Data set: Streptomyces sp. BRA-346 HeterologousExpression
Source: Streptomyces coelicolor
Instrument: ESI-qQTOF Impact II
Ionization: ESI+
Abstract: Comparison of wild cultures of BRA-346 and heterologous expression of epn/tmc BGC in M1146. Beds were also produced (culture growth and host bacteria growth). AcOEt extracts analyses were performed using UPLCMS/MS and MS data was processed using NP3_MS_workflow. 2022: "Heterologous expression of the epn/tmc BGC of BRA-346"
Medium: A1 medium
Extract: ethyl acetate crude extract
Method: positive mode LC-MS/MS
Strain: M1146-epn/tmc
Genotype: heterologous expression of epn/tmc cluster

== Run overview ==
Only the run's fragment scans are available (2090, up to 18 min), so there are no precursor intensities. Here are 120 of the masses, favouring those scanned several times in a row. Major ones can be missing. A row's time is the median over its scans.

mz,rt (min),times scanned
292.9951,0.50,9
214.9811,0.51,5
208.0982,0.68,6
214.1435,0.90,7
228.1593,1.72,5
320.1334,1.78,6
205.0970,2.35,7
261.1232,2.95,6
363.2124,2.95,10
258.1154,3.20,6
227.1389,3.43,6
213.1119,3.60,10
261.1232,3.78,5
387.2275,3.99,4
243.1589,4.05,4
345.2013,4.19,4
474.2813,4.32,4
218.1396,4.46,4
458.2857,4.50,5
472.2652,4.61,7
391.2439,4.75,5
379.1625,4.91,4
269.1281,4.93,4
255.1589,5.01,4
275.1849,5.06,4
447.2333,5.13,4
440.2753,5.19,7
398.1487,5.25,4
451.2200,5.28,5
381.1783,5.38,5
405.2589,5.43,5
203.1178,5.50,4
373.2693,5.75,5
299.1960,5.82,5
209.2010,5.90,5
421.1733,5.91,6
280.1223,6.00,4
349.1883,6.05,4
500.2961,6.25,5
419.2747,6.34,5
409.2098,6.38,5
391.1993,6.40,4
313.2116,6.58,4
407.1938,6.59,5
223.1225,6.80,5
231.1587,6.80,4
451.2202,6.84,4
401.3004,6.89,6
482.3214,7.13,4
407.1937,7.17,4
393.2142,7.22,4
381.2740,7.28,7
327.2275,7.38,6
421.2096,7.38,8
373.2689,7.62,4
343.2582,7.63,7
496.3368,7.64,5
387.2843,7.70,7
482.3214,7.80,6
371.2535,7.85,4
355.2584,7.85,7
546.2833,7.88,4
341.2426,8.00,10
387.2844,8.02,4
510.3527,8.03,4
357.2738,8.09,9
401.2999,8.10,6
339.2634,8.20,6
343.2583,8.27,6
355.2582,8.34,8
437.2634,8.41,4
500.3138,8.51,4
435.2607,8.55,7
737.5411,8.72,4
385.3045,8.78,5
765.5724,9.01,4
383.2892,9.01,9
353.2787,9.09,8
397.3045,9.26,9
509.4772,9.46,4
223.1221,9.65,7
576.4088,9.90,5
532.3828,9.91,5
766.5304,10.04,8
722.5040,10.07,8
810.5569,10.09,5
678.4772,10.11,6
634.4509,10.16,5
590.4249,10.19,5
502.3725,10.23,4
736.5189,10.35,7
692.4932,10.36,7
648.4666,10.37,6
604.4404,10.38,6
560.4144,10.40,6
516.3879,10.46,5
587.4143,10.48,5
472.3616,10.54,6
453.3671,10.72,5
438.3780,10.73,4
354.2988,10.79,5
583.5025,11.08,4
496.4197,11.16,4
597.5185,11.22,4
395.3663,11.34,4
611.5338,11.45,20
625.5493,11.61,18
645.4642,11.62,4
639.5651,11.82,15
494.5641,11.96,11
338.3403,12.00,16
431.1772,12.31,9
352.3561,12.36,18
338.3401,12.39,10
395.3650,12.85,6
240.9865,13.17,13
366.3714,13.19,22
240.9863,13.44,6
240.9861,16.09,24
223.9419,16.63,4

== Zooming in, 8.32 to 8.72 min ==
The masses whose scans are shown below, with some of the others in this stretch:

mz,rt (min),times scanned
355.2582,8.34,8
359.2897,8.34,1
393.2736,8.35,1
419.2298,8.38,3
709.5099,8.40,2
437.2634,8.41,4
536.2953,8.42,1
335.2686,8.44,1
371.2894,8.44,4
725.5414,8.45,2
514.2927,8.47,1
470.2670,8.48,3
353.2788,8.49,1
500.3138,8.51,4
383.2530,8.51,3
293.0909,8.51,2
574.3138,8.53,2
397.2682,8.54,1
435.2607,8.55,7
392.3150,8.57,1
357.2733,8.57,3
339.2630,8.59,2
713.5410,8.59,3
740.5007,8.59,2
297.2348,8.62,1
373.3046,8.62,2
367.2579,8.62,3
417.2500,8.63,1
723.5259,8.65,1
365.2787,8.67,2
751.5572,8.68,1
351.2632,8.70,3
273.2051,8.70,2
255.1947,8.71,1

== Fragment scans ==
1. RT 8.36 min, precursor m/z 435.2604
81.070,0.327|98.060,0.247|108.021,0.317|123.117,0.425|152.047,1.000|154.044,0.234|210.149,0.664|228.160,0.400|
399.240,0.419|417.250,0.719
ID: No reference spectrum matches. Tentative formulas, best first: C20H40N2O6P+ 0.70. Top candidate: [M+H]+ of C20H39N2O6P. If C20H40N2O6P+: fragment formulas: 417.250 C20H38N2O5P+, 399.240 C20H36N2O4P+, 228.160 C12H22NO3+, 210.149 C12H20NO2+, 152.047 C4H11NO3P+, 123.117 C9H15+, 98.060 C5H8NO+, 81.070 C6H9+. Mass differences fit H2O to 417.250, 2 H2O to 399.240.

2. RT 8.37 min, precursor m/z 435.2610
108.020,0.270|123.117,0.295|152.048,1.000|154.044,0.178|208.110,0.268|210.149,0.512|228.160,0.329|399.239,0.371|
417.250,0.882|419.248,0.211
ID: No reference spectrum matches. Tentative formulas, best first: C20H40N2O6P+ 0.71; C22H35N4O5+ 0.16. Top candidate: [M+H]+ of C20H39N2O6P. If C20H40N2O6P+: fragment formulas: 417.250 C20H38N2O5P+, 399.239 C20H36N2O4P+, 228.160 C12H22NO3+, 210.149 C12H20NO2+, 152.048 C4H11NO3P+, 123.117 C9H15+. Mass differences fit H2O to 417.250, 2 H2O to 399.239.

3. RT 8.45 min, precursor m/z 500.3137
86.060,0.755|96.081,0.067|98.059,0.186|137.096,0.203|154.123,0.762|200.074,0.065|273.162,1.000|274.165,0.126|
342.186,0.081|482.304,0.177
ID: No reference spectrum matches. Tentative formulas, best first: C25H46N3O5S+ 0.50. Mass differences fit H2O to 482.304. Fragments with one fitting formula: 96.081 C6H10N+, 86.060 C4H8NO+.

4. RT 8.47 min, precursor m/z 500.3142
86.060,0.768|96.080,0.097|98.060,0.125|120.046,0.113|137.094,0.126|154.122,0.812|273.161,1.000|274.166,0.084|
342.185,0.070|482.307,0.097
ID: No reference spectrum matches. Tentative formulas, best first: C25H46N3O5S+ 0.37. Fragments with one fitting formula: 86.060 C4H8NO+.

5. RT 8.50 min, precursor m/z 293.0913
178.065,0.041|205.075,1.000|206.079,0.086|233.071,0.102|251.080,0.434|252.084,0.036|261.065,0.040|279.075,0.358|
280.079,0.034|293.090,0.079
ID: Ion C17H13N2O3+, likely [M+H]+ of C17H12N2O3; structure open.
Peak assignments:
m/z 178.065 C13H8N+
m/z 205.075 C14H9N2+ (loss of C3H4O3)
m/z 233.071 C15H9N2O+ (loss of C2H4O2)
m/z 251.080 C15H11N2O2+ (loss of C2H2O)
m/z 261.065 C16H9N2O2+ (loss of CH4O)
m/z 279.075 C16H11N2O3+ (loss of CH2)
m/z 293.090 precursor
Ranked candidates for C17H12N2O3 [M+H]+:
Phaitanthrin e, COC(=O)c1c2ccccc2n2c(=O)c3ccccc3[nH]c12, p=8%
COC(=O)c1cc(O)c2nccc3c2c1Nc1ccccc1-3 (in silico), p=7%
COC(=O)c1cccc2c1[nH]c1c(=O)c3ccccc3[nH]c12, p=6%
methyl 1-(furan-3-yl)-9H-pyrido[3,4-b]indole-3-carboxylate, COC(=O)c1cc2c([nH]c3ccccc32)c(-c2ccoc2)n1, p=4%
not listed, p=75%

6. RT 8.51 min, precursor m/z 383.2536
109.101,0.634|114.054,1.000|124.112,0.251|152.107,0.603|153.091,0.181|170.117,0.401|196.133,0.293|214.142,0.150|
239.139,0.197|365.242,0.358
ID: Ion C20H35N2O5+, likely [M+H]+ of C20H34N2O5; structure open.
Peak assignments:
m/z 109.101 C8H13+
m/z 114.054 C5H8NO2+
m/z 124.112 C8H14N+
m/z 152.107 C9H14NO+
m/z 153.091 C9H13O2+
m/z 170.117 C9H16NO2+
m/z 196.133 C11H18NO2+
m/z 214.142 C11H20NO3+
m/z 239.139 C12H19N2O3+
m/z 365.242 C20H33N2O4+ (loss of H2O)
Ranked candidates:
C=C(C)CC(NC(=O)C(CO)NC(=O)CCCCC(C)C)C(=O)C1(C)CO1 as [M+H]+ (in silico), p=9%
CC(C)CCCCC(=O)NC(CO)C(=O)NC(CC(C)C)C(=O)C1(CO)CO1 as [M+H-H2O]+, p=3%
not listed, p=88%

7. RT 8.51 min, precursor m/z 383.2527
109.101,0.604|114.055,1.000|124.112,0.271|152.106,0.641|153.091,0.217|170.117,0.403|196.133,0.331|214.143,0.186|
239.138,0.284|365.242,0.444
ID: Ion C20H35N2O5+, likely [M+H]+ of C20H34N2O5; structure open.
Peak assignments:
m/z 109.101 C8H13+
m/z 114.055 C5H8NO2+
m/z 124.112 C8H14N+
m/z 152.106 C9H14NO+
m/z 153.091 C9H13O2+
m/z 170.117 C9H16NO2+
m/z 196.133 C11H18NO2+
m/z 214.143 C11H20NO3+
m/z 239.138 C12H19N2O3+
m/z 365.242 C20H33N2O4+ (loss of H2O)
Ranked candidates:
C=C(C)CC(NC(=O)C(CO)NC(=O)CCCCC(C)C)C(=O)C1(C)CO1 as [M+H]+ (in silico), p=9%
CC(C)CCCCC(=O)NC(CO)C(=O)NC(CC(C)C)C(=O)C1(CO)CO1 as [M+H-H2O]+, p=3%
not listed, p=88%

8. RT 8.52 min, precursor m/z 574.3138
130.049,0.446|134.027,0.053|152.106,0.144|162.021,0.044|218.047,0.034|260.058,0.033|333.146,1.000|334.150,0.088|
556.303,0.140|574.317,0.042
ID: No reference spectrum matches. Tentative formulas, best first: C28H49NO9P+ 0.61; C27H48N3O8S+ 0.19. Top candidate: [M+H]+ of C28H48NO9P. If C28H49NO9P+: fragments: 556.303 C28H47NO8P+, 333.146 C15H26O6P+, 152.106 C9H14NO+, 130.049 C5H8NO3+. Mass differences fit H2O to 556.303.

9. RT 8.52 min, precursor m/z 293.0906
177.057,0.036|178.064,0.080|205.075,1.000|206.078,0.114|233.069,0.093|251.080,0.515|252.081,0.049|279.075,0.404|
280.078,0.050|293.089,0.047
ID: Ion C17H13N2O3+, likely [M+H]+ of C17H12N2O3; structure open.
Peak assignments:
m/z 178.064 C13H8N+
m/z 205.075 C14H9N2+ (loss of C3H4O3)
m/z 233.069 C15H9N2O+ (loss of C2H4O2)
m/z 251.080 C15H11N2O2+ (loss of C2H2O)
m/z 279.075 C16H11N2O3+ (loss of CH2)
m/z 293.089 precursor
Ranked candidates for C17H12N2O3 [M+H]+:
Phaitanthrin e, COC(=O)c1c2ccccc2n2c(=O)c3ccccc3[nH]c12, p=8%
COC(=O)c1cc(O)c2nccc3c2c1Nc1ccccc1-3 (in silico), p=7%
COC(=O)c1cccc2c1[nH]c1c(=O)c3ccccc3[nH]c12, p=6%
methyl 1-(furan-3-yl)-9H-pyrido[3,4-b]indole-3-carboxylate, COC(=O)c1cc2c([nH]c3ccccc32)c(-c2ccoc2)n1, p=4%
not listed, p=75%

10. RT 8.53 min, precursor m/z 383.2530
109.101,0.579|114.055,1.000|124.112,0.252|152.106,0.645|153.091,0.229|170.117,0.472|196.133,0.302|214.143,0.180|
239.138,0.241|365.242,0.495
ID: Ion C20H35N2O5+, likely [M+H]+ of C20H34N2O5; structure open. Likely class: Carboxylic acids and derivatives.
Peak assignments:
m/z 109.101 C8H13+
m/z 114.055 C5H8NO2+
m/z 124.112 C8H14N+
m/z 152.106 C9H14NO+
m/z 153.091 C9H13O2+
m/z 170.117 C9H16NO2+
m/z 196.133 C11H18NO2+
m/z 214.143 C11H20NO3+
m/z 239.138 C12H19N2O3+
m/z 365.242 C20H33N2O4+ (loss of H2O)
Ranked candidates:
C=C(C)CC(NC(=O)C(CO)NC(=O)CCCCC(C)C)C(=O)C1(C)CO1 as [M+H]+ (in silico), p=9%
CC(C)CCCCC(=O)NC(CO)C(=O)NC(CC(C)C)C(=O)C1(CO)CO1 as [M+H-H2O]+, p=3%
not listed, p=88%

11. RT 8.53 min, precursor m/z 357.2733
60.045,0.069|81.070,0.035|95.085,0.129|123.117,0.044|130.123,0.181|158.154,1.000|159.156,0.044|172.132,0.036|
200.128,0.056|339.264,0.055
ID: Ion formula probably C19H37N2O4+.
Peak assignments:
m/z 60.045 C2H6NO+
m/z 95.085 C7H11+
m/z 123.117 C9H15+
m/z 130.123 C7H16NO+
m/z 158.154 C9H20NO+
m/z 200.128 C10H18NO3+
m/z 339.264 C19H35N2O3+ (loss of H2O)

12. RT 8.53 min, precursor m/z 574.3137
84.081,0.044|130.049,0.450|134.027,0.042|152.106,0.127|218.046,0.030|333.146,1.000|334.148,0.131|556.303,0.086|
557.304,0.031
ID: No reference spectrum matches. Tentative formulas, best first: C27H48N3O8S+ 0.23.

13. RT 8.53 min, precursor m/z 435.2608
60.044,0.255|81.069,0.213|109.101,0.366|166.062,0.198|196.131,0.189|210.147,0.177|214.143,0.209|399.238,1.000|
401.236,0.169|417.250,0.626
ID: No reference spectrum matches. No formula scored well. Mass differences fit H2O to 417.250, 2 H2O to 399.238. Fragments with one fitting formula: 60.044 C2H6NO+.

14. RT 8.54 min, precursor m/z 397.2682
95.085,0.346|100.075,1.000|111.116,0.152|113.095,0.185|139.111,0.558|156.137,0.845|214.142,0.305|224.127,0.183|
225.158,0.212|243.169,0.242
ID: Ion C21H37N2O5+, likely [M+H]+ of C21H36N2O5; structure open.
Peak assignments:
m/z 95.085 C7H11+
m/z 100.075 C5H10NO+
m/z 111.116 C8H15+
m/z 113.095 C7H13O+
m/z 139.111 C9H15O+
m/z 156.137 C9H18NO+
m/z 214.142 C11H20NO3+
m/z 224.127 C12H18NO3+
m/z 225.158 C12H21N2O2+
m/z 243.169 C12H23N2O3+

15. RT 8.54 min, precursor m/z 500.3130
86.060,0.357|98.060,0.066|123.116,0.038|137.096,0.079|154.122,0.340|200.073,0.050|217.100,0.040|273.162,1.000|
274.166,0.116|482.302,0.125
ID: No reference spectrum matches. Tentative formulas, best first: C25H46N3O5S+ 0.42. Mass differences fit H2O to 482.302. Fragments with one fitting formula: 86.060 C4H8NO+.

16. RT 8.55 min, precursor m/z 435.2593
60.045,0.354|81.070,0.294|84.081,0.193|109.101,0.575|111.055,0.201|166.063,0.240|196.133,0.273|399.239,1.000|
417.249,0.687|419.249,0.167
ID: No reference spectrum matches. Tentative formulas, best first: C20H40N2O6P+ 0.48. Mass differences fit H2O to 417.249, 2 H2O to 399.239. Fragments with one fitting formula: 84.081 C5H10N+, 81.070 C6H9+, 60.045 C2H6NO+. Commonly read as 84.081 (lysine or pipecolate immonium), though other structures fit.

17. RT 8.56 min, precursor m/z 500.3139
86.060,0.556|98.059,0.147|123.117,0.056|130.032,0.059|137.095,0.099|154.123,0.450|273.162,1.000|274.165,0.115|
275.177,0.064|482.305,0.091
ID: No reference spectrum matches. Tentative formulas, best first: C25H46N3O5S+ 0.34. Fragments with one fitting formula: 123.117 C9H15+, 86.060 C4H8NO+.

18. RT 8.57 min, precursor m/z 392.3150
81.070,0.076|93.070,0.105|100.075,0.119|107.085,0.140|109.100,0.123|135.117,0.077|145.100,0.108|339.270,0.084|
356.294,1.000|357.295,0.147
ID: Ion C24H42NO3+, likely [M+H]+ of C24H41NO3; structure open. Likely class: Steroids and steroid derivatives.
Peak assignments:
m/z 81.070 C6H9+
m/z 93.070 C7H9+
m/z 100.075 C5H10NO+
m/z 107.085 C8H11+
m/z 109.100 C8H13+
m/z 135.117 C10H15+
m/z 145.100 C11H13+
m/z 339.270 C24H35O+ (loss of 2 H2O + NH3)
m/z 356.294 C24H38NO+ (loss of 2 H2O)
Ranked candidates for C24H41NO3 [M+H]+:
CC(CCC(N)=O)C1CCC2C3CCC4CC(O)CCC4(C)C3CC(O)C12C, p=24%
CC(CCC(N)=O)C1CCC2C3C(O)CC4CC(O)CCC4(C)C3CCC12C, p=11%
CC(CCC(N)=O)C1CCC2C3CC(O)C4CC(O)CCC4(C)C3CCC12C (in silico), p=4%
not listed, p=61%

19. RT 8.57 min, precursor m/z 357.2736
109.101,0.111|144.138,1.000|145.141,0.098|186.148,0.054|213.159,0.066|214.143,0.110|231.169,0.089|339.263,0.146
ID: Ion formula C19H37N2O4+; adduct and structure open. Likely class: Carboxylic acids and derivatives.
Peak assignments:
m/z 109.101 C8H13+
m/z 144.138 C8H18NO+
m/z 186.148 C10H20NO2+
m/z 213.159 C11H21N2O2+
m/z 214.143 C11H20NO3+
m/z 231.169 C11H23N2O3+
m/z 339.263 C19H35N2O3+ (loss of H2O)

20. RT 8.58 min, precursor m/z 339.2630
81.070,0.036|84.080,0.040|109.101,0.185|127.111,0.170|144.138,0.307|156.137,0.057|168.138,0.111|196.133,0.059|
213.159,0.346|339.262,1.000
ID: Ion C19H35N2O3+, likely [M+H]+ of C19H34N2O3; structure open.
Peak assignments:
m/z 81.070 C6H9+
m/z 84.080 C5H10N+
m/z 109.101 C8H13+
m/z 127.111 C8H15O+
m/z 144.138 C8H18NO+
m/z 156.137 C9H18NO+
m/z 168.138 C10H18NO+
m/z 196.133 C11H18NO2+
m/z 213.159 C11H21N2O2+
m/z 339.262 precursor

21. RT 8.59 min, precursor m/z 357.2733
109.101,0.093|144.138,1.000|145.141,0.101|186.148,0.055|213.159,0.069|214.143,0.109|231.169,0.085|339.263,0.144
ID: Ion formula C19H37N2O4+; adduct and structure open.
Peak assignments:
m/z 109.101 C8H13+
m/z 144.138 C8H18NO+
m/z 186.148 C10H20NO2+
m/z 213.159 C11H21N2O2+
m/z 214.143 C11H20NO3+
m/z 231.169 C11H23N2O3+
m/z 339.263 C19H35N2O3+ (loss of H2O)

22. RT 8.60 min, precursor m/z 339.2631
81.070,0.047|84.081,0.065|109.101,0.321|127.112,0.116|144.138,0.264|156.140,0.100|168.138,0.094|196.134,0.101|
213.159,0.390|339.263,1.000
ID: Ion C19H35N2O3+, likely [M+H]+ of C19H34N2O3; structure open.
Peak assignments:
m/z 81.070 C6H9+
m/z 84.081 C5H10N+
m/z 109.101 C8H13+
m/z 127.112 C8H15O+
m/z 144.138 C8H18NO+
m/z 168.138 C10H18NO+
m/z 196.134 C11H18NO2+
m/z 213.159 C11H21N2O2+
m/z 339.263 precursor

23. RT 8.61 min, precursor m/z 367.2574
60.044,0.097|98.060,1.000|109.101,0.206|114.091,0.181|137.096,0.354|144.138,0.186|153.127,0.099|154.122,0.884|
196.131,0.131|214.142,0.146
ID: Ion formula C20H35N2O4+; adduct and structure open. Likely class: Carboxylic acids and derivatives.
Peak assignments:
m/z 60.044 C2H6NO+
m/z 98.060 C5H8NO+
m/z 109.101 C8H13+
m/z 114.091 C6H12NO+
m/z 137.096 C9H13O+
m/z 144.138 C8H18NO+
m/z 153.127 C10H17O+
m/z 154.122 C9H16NO+
m/z 196.131 C11H18NO2+
m/z 214.142 C11H20NO3+

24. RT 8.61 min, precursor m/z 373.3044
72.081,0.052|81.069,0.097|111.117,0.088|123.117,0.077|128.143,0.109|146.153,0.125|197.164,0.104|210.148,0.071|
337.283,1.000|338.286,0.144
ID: Ion formula probably C20H41N2O4+.
Peak assignments:
m/z 72.081 C4H10N+
m/z 81.069 C6H9+
m/z 111.117 C8H15+
m/z 123.117 C9H15+
m/z 128.143 C8H18N+
m/z 146.153 C8H20NO+
m/z 197.164 C11H21N2O+
m/z 337.283 C20H37N2O2+ (loss of 2 H2O)

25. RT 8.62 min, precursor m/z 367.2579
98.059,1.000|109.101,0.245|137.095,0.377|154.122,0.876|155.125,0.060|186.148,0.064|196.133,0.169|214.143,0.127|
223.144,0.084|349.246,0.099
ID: Ion formula C20H35N2O4+; adduct and structure open.
Peak assignments:
m/z 98.059 C5H8NO+
m/z 109.101 C8H13+
m/z 137.095 C9H13O+
m/z 154.122 C9H16NO+
m/z 186.148 C10H20NO2+
m/z 196.133 C11H18NO2+
m/z 214.143 C11H20NO3+
m/z 223.144 C12H19N2O2+
m/z 349.246 C20H33N2O3+ (loss of H2O)

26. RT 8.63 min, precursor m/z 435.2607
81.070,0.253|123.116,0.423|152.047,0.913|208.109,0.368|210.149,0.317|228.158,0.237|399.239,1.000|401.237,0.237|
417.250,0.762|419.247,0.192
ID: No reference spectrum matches. Tentative formulas, best first: C22H35N4O5+ 0.16. Mass differences fit H2O to 417.250, 2 H2O to 399.239. Fragments with one fitting formula: 81.070 C6H9+.

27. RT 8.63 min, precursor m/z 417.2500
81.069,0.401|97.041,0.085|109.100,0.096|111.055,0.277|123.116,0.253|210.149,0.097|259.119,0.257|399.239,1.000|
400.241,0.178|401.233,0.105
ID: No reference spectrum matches. Tentative formulas, best first: C22H33N4O4+ 0.24. Mass differences fit H2O to 399.239. Fragments with one fitting formula: 97.041 C4H5N2O+.

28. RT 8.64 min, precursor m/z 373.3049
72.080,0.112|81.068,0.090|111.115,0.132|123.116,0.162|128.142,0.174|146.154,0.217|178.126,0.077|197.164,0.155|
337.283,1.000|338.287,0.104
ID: Ion formula probably C20H41N2O4+.
Peak assignments:
m/z 72.080 C4H10N+
m/z 81.068 C6H9+
m/z 111.115 C8H15+
m/z 123.116 C9H15+
m/z 128.142 C8H18N+
m/z 146.154 C8H20NO+
m/z 197.164 C11H21N2O+
m/z 337.283 C20H37N2O2+ (loss of 2 H2O)

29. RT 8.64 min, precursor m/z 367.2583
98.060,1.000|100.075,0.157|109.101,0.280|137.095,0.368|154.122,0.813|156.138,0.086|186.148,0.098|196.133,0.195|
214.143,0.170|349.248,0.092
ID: Ion formula C20H35N2O4+; adduct and structure open.
Peak assignments:
m/z 98.060 C5H8NO+
m/z 100.075 C5H10NO+
m/z 109.101 C8H13+
m/z 137.095 C9H13O+
m/z 154.122 C9H16NO+
m/z 156.138 C9H18NO+
m/z 186.148 C10H20NO2+
m/z 196.133 C11H18NO2+
m/z 214.143 C11H20NO3+
m/z 349.248 C20H33N2O3+ (loss of H2O)

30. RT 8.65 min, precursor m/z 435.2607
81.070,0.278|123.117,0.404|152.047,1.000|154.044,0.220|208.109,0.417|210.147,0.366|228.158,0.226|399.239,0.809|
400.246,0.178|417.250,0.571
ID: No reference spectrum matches. Tentative formulas, best first: C27H35N2O3+ 0.25. Mass differences fit H2O to 417.250, 2 H2O to 399.239. Fragments with one fitting formula: 81.070 C6H9+.

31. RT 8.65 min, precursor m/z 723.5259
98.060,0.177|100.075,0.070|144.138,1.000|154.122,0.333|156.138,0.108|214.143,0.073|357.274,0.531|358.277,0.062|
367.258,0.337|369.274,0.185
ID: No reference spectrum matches. Tentative formulas, best first: C37H76N2O9P+ 0.08.

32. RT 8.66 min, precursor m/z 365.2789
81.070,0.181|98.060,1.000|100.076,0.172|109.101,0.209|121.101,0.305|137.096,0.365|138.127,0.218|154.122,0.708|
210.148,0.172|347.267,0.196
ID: Ion formula probably C21H37N2O3+.
Peak assignments:
m/z 81.070 C6H9+
m/z 98.060 C5H8NO+
m/z 100.076 C5H10NO+
m/z 109.101 C8H13+
m/z 121.101 C9H13+
m/z 137.096 C9H13O+
m/z 138.127 C9H16N+
m/z 154.122 C9H16NO+
m/z 210.148 C12H20NO2+
m/z 347.267 C21H35N2O2+ (loss of H2O)

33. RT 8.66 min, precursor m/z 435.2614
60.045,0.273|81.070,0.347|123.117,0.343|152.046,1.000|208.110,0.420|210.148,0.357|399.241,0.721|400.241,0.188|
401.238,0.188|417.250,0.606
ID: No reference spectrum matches. Tentative formulas, best first: C27H35N2O3+ 0.48. Mass differences fit H2O to 417.250, 2 H2O to 399.241. Fragments with one fitting formula: 81.070 C6H9+, 60.045 C2H6NO+.

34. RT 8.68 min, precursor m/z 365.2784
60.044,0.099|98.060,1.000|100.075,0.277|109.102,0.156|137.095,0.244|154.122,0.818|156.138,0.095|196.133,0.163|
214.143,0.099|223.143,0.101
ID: Ion formula probably C21H37N2O3+.
Peak assignments:
m/z 60.044 C2H6NO+
m/z 98.060 C5H8NO+
m/z 100.075 C5H10NO+
m/z 109.102 C8H13+
m/z 137.095 C9H13O+
m/z 154.122 C9H16NO+
m/z 156.138 C9H18NO+
m/z 196.133 C11H18NO2+
m/z 214.143 C11H20NO3+
m/z 223.143 C12H19N2O2+

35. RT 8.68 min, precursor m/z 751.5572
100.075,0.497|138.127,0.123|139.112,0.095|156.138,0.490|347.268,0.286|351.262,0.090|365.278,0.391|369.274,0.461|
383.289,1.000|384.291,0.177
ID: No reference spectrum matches. No formula scored well.

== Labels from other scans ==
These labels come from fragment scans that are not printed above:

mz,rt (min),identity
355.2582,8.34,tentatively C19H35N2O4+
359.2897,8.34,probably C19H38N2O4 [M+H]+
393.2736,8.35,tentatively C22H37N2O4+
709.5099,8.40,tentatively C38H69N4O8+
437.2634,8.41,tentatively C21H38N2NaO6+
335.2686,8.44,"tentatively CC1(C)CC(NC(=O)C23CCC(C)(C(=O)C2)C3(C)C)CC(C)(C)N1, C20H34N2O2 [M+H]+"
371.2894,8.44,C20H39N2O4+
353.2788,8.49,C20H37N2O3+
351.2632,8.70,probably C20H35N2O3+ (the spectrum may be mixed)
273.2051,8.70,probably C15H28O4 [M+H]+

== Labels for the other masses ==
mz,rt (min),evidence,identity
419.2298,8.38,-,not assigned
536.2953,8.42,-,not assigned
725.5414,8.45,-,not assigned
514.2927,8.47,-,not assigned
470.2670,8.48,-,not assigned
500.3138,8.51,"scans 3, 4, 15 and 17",not assigned
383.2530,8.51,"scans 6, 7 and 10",probably C20H34N2O5 [M+H]+
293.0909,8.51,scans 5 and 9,probably C17H12N2O3 [M+H]+
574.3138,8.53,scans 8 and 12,not assigned
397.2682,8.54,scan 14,probably C21H36N2O5 [M+H]+
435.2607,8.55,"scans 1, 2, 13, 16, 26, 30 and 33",not assigned
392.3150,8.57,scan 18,probably C24H41NO3 [M+H]+
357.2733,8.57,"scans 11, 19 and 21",tentatively C19H37N2O4+
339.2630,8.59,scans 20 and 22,probably C19H34N2O3 [M+H]+
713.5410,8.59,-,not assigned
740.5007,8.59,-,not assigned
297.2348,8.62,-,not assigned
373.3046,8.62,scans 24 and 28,tentatively C20H41N2O4+
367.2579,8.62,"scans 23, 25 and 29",C20H35N2O4+
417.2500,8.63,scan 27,not assigned
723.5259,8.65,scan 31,not assigned
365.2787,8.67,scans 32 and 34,tentatively C21H37N2O3+
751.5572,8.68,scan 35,not assigned
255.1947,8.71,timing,probably [M+H-H2O]+ of the molecule that gives 273.2051 (C15H28O4)

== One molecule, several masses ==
- At 8.70 min, 2 masses probably come from one molecule, C15H28O4: 273.2051 [M+H]+ and 255.1947 [M+H-H2O]+.